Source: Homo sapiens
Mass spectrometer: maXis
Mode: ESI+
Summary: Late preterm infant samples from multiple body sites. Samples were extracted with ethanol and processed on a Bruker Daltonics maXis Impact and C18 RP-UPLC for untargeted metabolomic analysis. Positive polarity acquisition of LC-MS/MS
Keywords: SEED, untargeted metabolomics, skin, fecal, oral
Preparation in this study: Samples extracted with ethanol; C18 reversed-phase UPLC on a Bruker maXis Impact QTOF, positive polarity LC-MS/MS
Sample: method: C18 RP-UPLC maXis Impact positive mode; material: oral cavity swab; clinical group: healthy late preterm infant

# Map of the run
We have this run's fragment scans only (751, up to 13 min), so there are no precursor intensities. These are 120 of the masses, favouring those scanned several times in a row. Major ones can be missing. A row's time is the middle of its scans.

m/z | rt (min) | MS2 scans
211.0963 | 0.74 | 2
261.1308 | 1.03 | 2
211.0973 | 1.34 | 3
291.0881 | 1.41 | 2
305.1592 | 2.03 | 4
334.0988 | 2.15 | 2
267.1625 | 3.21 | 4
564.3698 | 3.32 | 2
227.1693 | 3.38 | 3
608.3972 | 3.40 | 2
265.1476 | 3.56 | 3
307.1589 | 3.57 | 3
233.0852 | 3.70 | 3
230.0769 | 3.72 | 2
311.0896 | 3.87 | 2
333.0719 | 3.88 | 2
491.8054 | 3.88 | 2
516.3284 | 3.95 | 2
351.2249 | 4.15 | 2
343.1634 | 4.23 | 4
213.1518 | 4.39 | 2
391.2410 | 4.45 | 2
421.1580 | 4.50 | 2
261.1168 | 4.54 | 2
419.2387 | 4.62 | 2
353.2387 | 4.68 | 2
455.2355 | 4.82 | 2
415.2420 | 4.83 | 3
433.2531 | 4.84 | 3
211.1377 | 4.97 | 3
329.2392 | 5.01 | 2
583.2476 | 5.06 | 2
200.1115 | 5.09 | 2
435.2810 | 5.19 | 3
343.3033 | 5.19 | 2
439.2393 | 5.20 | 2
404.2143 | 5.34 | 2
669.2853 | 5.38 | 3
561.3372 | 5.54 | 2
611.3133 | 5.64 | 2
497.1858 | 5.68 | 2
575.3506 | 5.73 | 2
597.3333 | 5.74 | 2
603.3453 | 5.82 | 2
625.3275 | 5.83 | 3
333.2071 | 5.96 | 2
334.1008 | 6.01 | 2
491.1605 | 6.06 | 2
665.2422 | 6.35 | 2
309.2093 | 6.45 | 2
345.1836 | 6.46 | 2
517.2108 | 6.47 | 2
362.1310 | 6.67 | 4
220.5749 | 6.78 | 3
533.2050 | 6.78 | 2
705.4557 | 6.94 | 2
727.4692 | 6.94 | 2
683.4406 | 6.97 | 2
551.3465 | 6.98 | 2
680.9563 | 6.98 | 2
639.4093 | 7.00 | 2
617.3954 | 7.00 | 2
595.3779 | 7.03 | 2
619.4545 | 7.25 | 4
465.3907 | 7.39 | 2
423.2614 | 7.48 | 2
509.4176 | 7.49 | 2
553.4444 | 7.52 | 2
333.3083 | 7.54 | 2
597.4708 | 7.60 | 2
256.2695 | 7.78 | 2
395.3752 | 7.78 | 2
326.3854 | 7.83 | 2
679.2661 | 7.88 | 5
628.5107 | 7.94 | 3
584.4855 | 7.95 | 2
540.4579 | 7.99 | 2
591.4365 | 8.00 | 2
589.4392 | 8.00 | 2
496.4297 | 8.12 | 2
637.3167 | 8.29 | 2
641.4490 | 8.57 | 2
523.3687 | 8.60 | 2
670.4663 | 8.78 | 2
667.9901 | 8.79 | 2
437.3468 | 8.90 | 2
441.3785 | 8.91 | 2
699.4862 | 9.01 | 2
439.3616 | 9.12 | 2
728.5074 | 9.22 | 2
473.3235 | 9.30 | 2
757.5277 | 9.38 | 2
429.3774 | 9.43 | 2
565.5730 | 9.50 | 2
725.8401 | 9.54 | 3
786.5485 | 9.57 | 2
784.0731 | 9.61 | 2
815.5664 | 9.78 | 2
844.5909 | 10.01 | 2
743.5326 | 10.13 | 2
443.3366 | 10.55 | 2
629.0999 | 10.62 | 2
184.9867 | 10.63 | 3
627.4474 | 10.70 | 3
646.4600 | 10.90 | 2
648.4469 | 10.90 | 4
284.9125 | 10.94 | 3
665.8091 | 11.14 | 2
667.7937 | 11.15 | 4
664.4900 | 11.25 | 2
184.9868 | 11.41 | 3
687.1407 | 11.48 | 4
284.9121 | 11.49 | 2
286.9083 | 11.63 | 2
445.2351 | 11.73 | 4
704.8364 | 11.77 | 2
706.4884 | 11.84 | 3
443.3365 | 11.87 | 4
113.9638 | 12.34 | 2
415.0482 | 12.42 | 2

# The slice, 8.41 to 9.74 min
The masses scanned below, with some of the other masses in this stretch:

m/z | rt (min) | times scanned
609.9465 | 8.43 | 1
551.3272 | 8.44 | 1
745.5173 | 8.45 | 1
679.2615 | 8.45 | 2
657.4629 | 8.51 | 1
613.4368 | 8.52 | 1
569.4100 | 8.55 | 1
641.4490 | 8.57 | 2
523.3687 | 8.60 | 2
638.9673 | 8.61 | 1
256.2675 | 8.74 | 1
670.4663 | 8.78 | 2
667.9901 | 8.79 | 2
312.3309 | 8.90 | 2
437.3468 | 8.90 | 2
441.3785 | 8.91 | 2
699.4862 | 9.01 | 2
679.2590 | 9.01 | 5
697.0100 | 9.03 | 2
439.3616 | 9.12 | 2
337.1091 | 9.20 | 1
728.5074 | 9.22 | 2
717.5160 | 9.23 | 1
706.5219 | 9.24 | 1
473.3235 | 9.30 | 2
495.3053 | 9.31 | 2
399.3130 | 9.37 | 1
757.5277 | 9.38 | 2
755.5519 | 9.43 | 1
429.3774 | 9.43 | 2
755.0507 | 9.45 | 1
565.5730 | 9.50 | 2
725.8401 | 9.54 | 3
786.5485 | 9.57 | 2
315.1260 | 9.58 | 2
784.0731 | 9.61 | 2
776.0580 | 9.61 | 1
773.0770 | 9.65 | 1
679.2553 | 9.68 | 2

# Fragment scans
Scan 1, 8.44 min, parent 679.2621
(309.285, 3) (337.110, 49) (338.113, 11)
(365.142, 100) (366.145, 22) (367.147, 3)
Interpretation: Candidate ion formulas, none certain: C33H43O15+, score 0.42. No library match.

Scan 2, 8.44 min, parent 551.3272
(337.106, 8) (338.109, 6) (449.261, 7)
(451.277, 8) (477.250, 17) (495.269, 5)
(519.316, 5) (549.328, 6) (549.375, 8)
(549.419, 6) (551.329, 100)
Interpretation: Likely formula C33H43FN2O4 ([M+H]+, ion C33H44FN2O4+). (p = 0.71).
Assigned peaks:
- 551.329: C33H44FN2O4+ precursor
- 495.269: C29H36FN2O4+ loss of C4H8
- 477.250: C30H34FO4+ loss of C3H10N2
Chance of each structure for C33H43FN2O4 [M+H]+:
- 0.43 Cc1nc2c(cc(C3CCC(C)(C)CC3)n2C)c(-c2cc(F)c3c(c2C)CCCO3)c1C(OC(C)(C)C)C(=O)O
- 0.57 other

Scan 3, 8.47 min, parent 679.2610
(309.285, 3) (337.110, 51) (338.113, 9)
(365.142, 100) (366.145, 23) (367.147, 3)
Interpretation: Candidate ion formulas, none certain: C33H43O15+, score 0.46. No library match.

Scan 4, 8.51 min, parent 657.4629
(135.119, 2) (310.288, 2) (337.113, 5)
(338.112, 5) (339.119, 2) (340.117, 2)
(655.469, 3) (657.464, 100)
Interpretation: Ion formula probably C34H66NaO10+. A better scan would help confirm this.

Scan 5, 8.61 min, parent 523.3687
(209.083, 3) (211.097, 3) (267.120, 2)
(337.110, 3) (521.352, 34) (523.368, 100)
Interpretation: Candidate ion formulas, none certain: C30H51O7+, score 0.10. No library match.

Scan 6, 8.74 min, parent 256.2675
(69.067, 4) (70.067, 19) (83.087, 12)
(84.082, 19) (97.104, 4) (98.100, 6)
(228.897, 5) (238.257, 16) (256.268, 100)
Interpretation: Mass differences fit H2O to 238.257. Low-mass fragments fit 84.082 C5H10N+, 83.087 C6H11+, 70.067 C4H8N+. No formula scored well. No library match.

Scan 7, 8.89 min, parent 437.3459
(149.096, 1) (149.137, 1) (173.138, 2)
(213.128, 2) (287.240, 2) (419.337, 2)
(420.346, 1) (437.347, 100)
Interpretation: The ion is C30H45O2+. A better scan would help confirm this.

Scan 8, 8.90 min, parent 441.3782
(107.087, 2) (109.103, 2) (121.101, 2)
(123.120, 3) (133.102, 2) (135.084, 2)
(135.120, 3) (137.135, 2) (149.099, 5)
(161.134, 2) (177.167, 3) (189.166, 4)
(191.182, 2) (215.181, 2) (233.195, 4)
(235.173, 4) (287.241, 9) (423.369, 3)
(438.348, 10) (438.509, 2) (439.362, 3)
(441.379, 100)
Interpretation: Ion formula probably C30H49O2+. A better scan would help confirm this.

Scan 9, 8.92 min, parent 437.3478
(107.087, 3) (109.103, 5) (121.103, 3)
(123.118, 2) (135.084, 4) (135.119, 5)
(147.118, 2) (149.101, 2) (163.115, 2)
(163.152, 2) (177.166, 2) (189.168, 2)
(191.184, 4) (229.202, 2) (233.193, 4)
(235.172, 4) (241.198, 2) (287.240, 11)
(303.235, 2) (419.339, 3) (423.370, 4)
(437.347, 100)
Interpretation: Mass differences fit H2O to 419.339. Low-mass fragments fit 123.118 C9H15+, 121.103 C9H13+, 109.103 C8H13+, 107.087 C8H11+. No formula scored well. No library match.

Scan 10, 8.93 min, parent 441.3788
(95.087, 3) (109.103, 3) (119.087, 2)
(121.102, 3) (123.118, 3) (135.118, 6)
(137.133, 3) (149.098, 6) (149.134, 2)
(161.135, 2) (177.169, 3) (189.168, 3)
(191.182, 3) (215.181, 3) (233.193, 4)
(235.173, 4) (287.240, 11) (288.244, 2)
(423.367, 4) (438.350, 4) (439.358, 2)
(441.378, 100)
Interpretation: Ion formula probably C30H49O2+. A better scan would help confirm this. (p = 0.78).
Assigned peaks:
- 441.378: C30H49O2+ precursor
- 423.367: C30H47O+ loss of H2O
- 287.240: C20H31O+
- 233.193: C16H25O+
- 215.181: C16H23+
- 161.135: C12H17+
- 149.134: C11H17+
- 149.098: C10H13O+
- 137.133: C10H17+
- 135.118: C10H15+
- 123.118: C9H15+
- 121.102: C9H13+
- 119.087: C9H11+
- 109.103: C8H13+
- 95.087: C7H11+
Chance of each structure for C30H48O2 [M+H]+:
- 0.11 11-oxo-alpha-amyrin, CC1CCC2(C)CCC3(C)C(=CC(=O)C4C5(C)CCC(O)C(C)(C)C5CCC43C)C2C1C
- 0.09 11-oxo-beta-amyrin, CC1(C)CCC2(C)CCC3(C)C(=CC(=O)C4C5(C)CCC(O)C(C)(C)C5CCC43C)C2C1
- 0.80 other

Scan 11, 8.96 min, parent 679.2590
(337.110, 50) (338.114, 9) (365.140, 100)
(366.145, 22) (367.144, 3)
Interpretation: Candidate ion formulas, none certain: C31H44NaO15+, score 0.11. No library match.

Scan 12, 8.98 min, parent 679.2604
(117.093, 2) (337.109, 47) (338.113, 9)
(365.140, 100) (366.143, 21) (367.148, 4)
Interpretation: Candidate ion formulas, none certain: C33H43O15+, score 0.50. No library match.

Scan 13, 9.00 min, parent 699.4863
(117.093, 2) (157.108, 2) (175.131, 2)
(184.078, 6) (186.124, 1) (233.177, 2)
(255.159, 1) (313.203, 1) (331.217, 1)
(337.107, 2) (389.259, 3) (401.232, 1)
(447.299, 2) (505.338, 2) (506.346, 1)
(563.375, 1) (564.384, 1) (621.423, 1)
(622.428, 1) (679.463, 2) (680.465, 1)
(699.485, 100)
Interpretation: A weak lead: PC 30:4, C38H68NO8P, [M+H]+. The selected precursor is its M+1 isotope peak. (p = 0.50)

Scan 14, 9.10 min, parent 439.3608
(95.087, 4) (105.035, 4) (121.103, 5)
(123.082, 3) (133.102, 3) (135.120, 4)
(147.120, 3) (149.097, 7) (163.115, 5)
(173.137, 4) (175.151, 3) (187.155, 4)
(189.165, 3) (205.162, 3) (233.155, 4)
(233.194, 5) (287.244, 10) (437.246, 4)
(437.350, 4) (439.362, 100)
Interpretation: The ion is C30H47O2+. A better scan would help confirm this.

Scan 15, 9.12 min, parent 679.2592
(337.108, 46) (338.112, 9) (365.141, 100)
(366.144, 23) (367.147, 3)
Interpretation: Candidate ion formulas, none certain: C33H43O15+, score 0.40. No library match.

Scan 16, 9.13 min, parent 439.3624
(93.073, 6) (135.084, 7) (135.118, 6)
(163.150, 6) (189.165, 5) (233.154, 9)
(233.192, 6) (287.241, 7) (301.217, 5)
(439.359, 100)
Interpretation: Likely formula C30H46O2 ([M+H]+, ion C30H47O2+). A better scan would help confirm this. (p = 0.87).
Assigned peaks:
- 439.359: C30H47O2+ precursor
- 301.217: C20H29O2+
- 233.192: C16H25O+
- 233.154: C15H21O2+
- 189.165: C14H21+
- 163.150: C12H19+
- 135.118: C10H15+
Chance of each structure for C30H46O2 [M+H]+:
- 0.06 Olean-12-ene-3,11-dione, CC1(C)CCC2(C)CCC3(C)C(=CC(=O)C4C5(C)CCC(=O)C(C)(C)C5CCC43C)C2C1
- 0.05 CC1CCC2(C)CCC3(C)C(=CC(=O)C4C5(C)CCC(=O)C(C)(C)C5CCC43C)C2C1C
- 0.89 other

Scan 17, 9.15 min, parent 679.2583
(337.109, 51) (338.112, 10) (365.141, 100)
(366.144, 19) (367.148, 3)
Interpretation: Candidate ion formulas, none certain: C33H43O15+, score 0.42; C31H44NaO15+, score 0.09. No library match.

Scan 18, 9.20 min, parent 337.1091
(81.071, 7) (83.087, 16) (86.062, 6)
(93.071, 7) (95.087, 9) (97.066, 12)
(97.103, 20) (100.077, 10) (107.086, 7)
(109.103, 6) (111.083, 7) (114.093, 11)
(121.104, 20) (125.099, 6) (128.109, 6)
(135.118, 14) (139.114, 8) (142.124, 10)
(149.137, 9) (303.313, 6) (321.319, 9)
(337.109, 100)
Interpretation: Ion formula probably C18H18NaO5+. A better scan would help confirm this.

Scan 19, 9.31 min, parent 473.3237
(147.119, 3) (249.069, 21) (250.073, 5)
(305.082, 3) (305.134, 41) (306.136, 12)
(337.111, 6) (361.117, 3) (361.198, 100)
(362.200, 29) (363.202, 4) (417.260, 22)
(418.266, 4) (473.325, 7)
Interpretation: Likely formula C29H45O3P ([M+H]+, ion C29H46O3P+).

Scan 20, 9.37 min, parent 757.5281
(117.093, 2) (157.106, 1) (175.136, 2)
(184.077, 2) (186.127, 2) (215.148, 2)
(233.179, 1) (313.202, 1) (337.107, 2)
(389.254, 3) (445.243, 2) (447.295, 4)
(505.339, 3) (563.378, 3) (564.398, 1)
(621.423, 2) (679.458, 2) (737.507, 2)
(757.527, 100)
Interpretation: Ion formula probably C42H75N2NaO6P+. This ion alone may not settle the call. (p = 0.86).
Assigned peaks:
- 757.527: C42H75N2NaO6P+ precursor
- 184.077: C12H10NO+

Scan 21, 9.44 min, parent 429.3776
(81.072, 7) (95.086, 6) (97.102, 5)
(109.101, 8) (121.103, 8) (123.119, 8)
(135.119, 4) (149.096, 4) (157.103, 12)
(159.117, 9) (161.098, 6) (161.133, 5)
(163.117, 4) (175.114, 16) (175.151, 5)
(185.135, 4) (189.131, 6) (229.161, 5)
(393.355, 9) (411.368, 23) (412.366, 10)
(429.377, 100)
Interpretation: Likely formula C29H48O2 ([M+H]+, ion C29H49O2+). (p = 0.74). Class: Steroids and steroid derivatives. A better scan would help confirm this.
Assigned peaks:
- 429.377: C29H49O2+ precursor
- 393.355: C29H45+ loss of 2 H2O
- 229.161: C16H21O+
- 175.114: C12H15O+
- 161.133: C12H17+
- 161.098: C11H13O+
- 159.117: C12H15+
- 157.103: C12H13+
- 149.096: C10H13O+
- 123.119: C9H15+
- 121.103: C9H13+
- 109.101: C8H13+
- 97.102: C7H13+
- 95.086: C7H11+
- 81.072: C6H9+
Chance of each structure for C29H48O2 [M+H]+:
- 0.36 CCC(CCC(C)C1CCC2C3C(=O)C=C4CC(O)CCC4(C)C3CCC12C)C(C)C
- 0.07 CCC(CCC(C)C1CCC2C3C(C=O)=C4CC(O)CCC4(C)C3CCC12C)C(C)C
- 0.03 CCC(CCC(C)C1CCC2C3C(=O)C(=O)C4CCCCC4(C)C3CCC12C)C(C)C
- 0.03 1alpha-Hydroxyvitamin D5, C=C1C(=CC=C2CCCC3(C)C2CCC3C(C)CCC(CC)C(C)C)CC(O)CC1O
- 0.51 other

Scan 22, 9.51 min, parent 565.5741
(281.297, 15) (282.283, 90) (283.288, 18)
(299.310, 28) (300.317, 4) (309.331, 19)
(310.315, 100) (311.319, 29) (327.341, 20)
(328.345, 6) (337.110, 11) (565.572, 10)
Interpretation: The ion is C36H73N2O2+.

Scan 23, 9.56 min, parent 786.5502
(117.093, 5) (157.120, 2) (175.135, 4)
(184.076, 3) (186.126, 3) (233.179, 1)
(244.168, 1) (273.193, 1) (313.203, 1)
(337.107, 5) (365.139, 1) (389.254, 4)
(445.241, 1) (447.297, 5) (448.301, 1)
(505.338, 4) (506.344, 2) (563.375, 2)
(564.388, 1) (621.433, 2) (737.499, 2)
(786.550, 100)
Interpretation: Ion formula probably C44H78NNaO7P+. This ion alone may not settle the call.

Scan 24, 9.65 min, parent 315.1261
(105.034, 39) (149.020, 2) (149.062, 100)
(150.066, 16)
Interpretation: Likely Diethylene glycol dibenzoate, O=C(OCCOCCOC(=O)c1ccccc1)c1ccccc1 or a close isomer (C18H18O5, [M+H]+). (p = 0.89).
Assigned peaks:
- 149.062: C9H9O2+
- 105.034: C7H5O+
Chance of each structure for C18H18O5 [M+H]+:
- 0.45 Diethylene glycol dibenzoate, O=C(OCCOCCOC(=O)c1ccccc1)c1ccccc1
- 0.55 other

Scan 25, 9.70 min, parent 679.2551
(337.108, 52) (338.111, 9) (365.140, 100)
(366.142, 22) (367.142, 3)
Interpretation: Candidate ion formulas, none certain: C40H39O10+, score 0.14. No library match.

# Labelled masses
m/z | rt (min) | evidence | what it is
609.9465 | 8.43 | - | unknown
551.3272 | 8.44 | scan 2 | probably C33H43FN2O4 [M+H]+
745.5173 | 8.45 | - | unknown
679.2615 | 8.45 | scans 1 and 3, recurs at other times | unknown (perhaps background, or a peak's tail)
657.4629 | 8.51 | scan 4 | tentatively C34H66NaO10+
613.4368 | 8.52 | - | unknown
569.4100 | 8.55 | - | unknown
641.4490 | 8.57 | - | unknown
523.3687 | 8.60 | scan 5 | unknown
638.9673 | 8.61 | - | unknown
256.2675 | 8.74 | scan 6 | unknown
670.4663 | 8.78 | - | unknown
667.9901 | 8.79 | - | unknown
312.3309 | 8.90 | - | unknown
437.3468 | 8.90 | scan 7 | probably C30H45O2+
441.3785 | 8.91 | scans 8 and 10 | tentatively C30H49O2+
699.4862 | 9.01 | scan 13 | perhaps an isotope peak of C38H69NO8P+
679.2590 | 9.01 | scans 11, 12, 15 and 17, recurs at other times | unknown (perhaps background, or a peak's tail)
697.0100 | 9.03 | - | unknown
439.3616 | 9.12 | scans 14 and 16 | probably C30H46O2 [M+H]+
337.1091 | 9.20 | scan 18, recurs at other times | tentatively C18H18NaO5+ (perhaps background, or a peak's tail)
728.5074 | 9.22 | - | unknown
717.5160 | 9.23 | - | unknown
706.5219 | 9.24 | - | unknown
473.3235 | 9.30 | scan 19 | probably C29H45O3P [M+H]+
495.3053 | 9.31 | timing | probably [M+Na]+ of the molecule that gives 473.3235 (C29H45O3P)
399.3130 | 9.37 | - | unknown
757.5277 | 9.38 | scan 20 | tentatively C42H75N2NaO6P+
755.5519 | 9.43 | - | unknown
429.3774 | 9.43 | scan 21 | probably C29H48O2 [M+H]+
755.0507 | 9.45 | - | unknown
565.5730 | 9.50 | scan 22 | probably C36H73N2O2+
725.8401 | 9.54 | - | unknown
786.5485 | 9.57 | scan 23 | tentatively C44H78NNaO7P+
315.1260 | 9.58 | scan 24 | likely Diethylene glycol dibenzoate or an isomer, C18H18O5 [M+H]+, usually a lab contaminant
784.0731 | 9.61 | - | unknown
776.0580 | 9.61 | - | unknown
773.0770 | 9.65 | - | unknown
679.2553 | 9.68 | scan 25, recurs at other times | unknown (perhaps background, or a peak's tail)

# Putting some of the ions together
- At 9.30 min, 2 masses probably come from one molecule, C29H45O3P: 473.3235 [M+H]+ and 495.3053 [M+Na]+.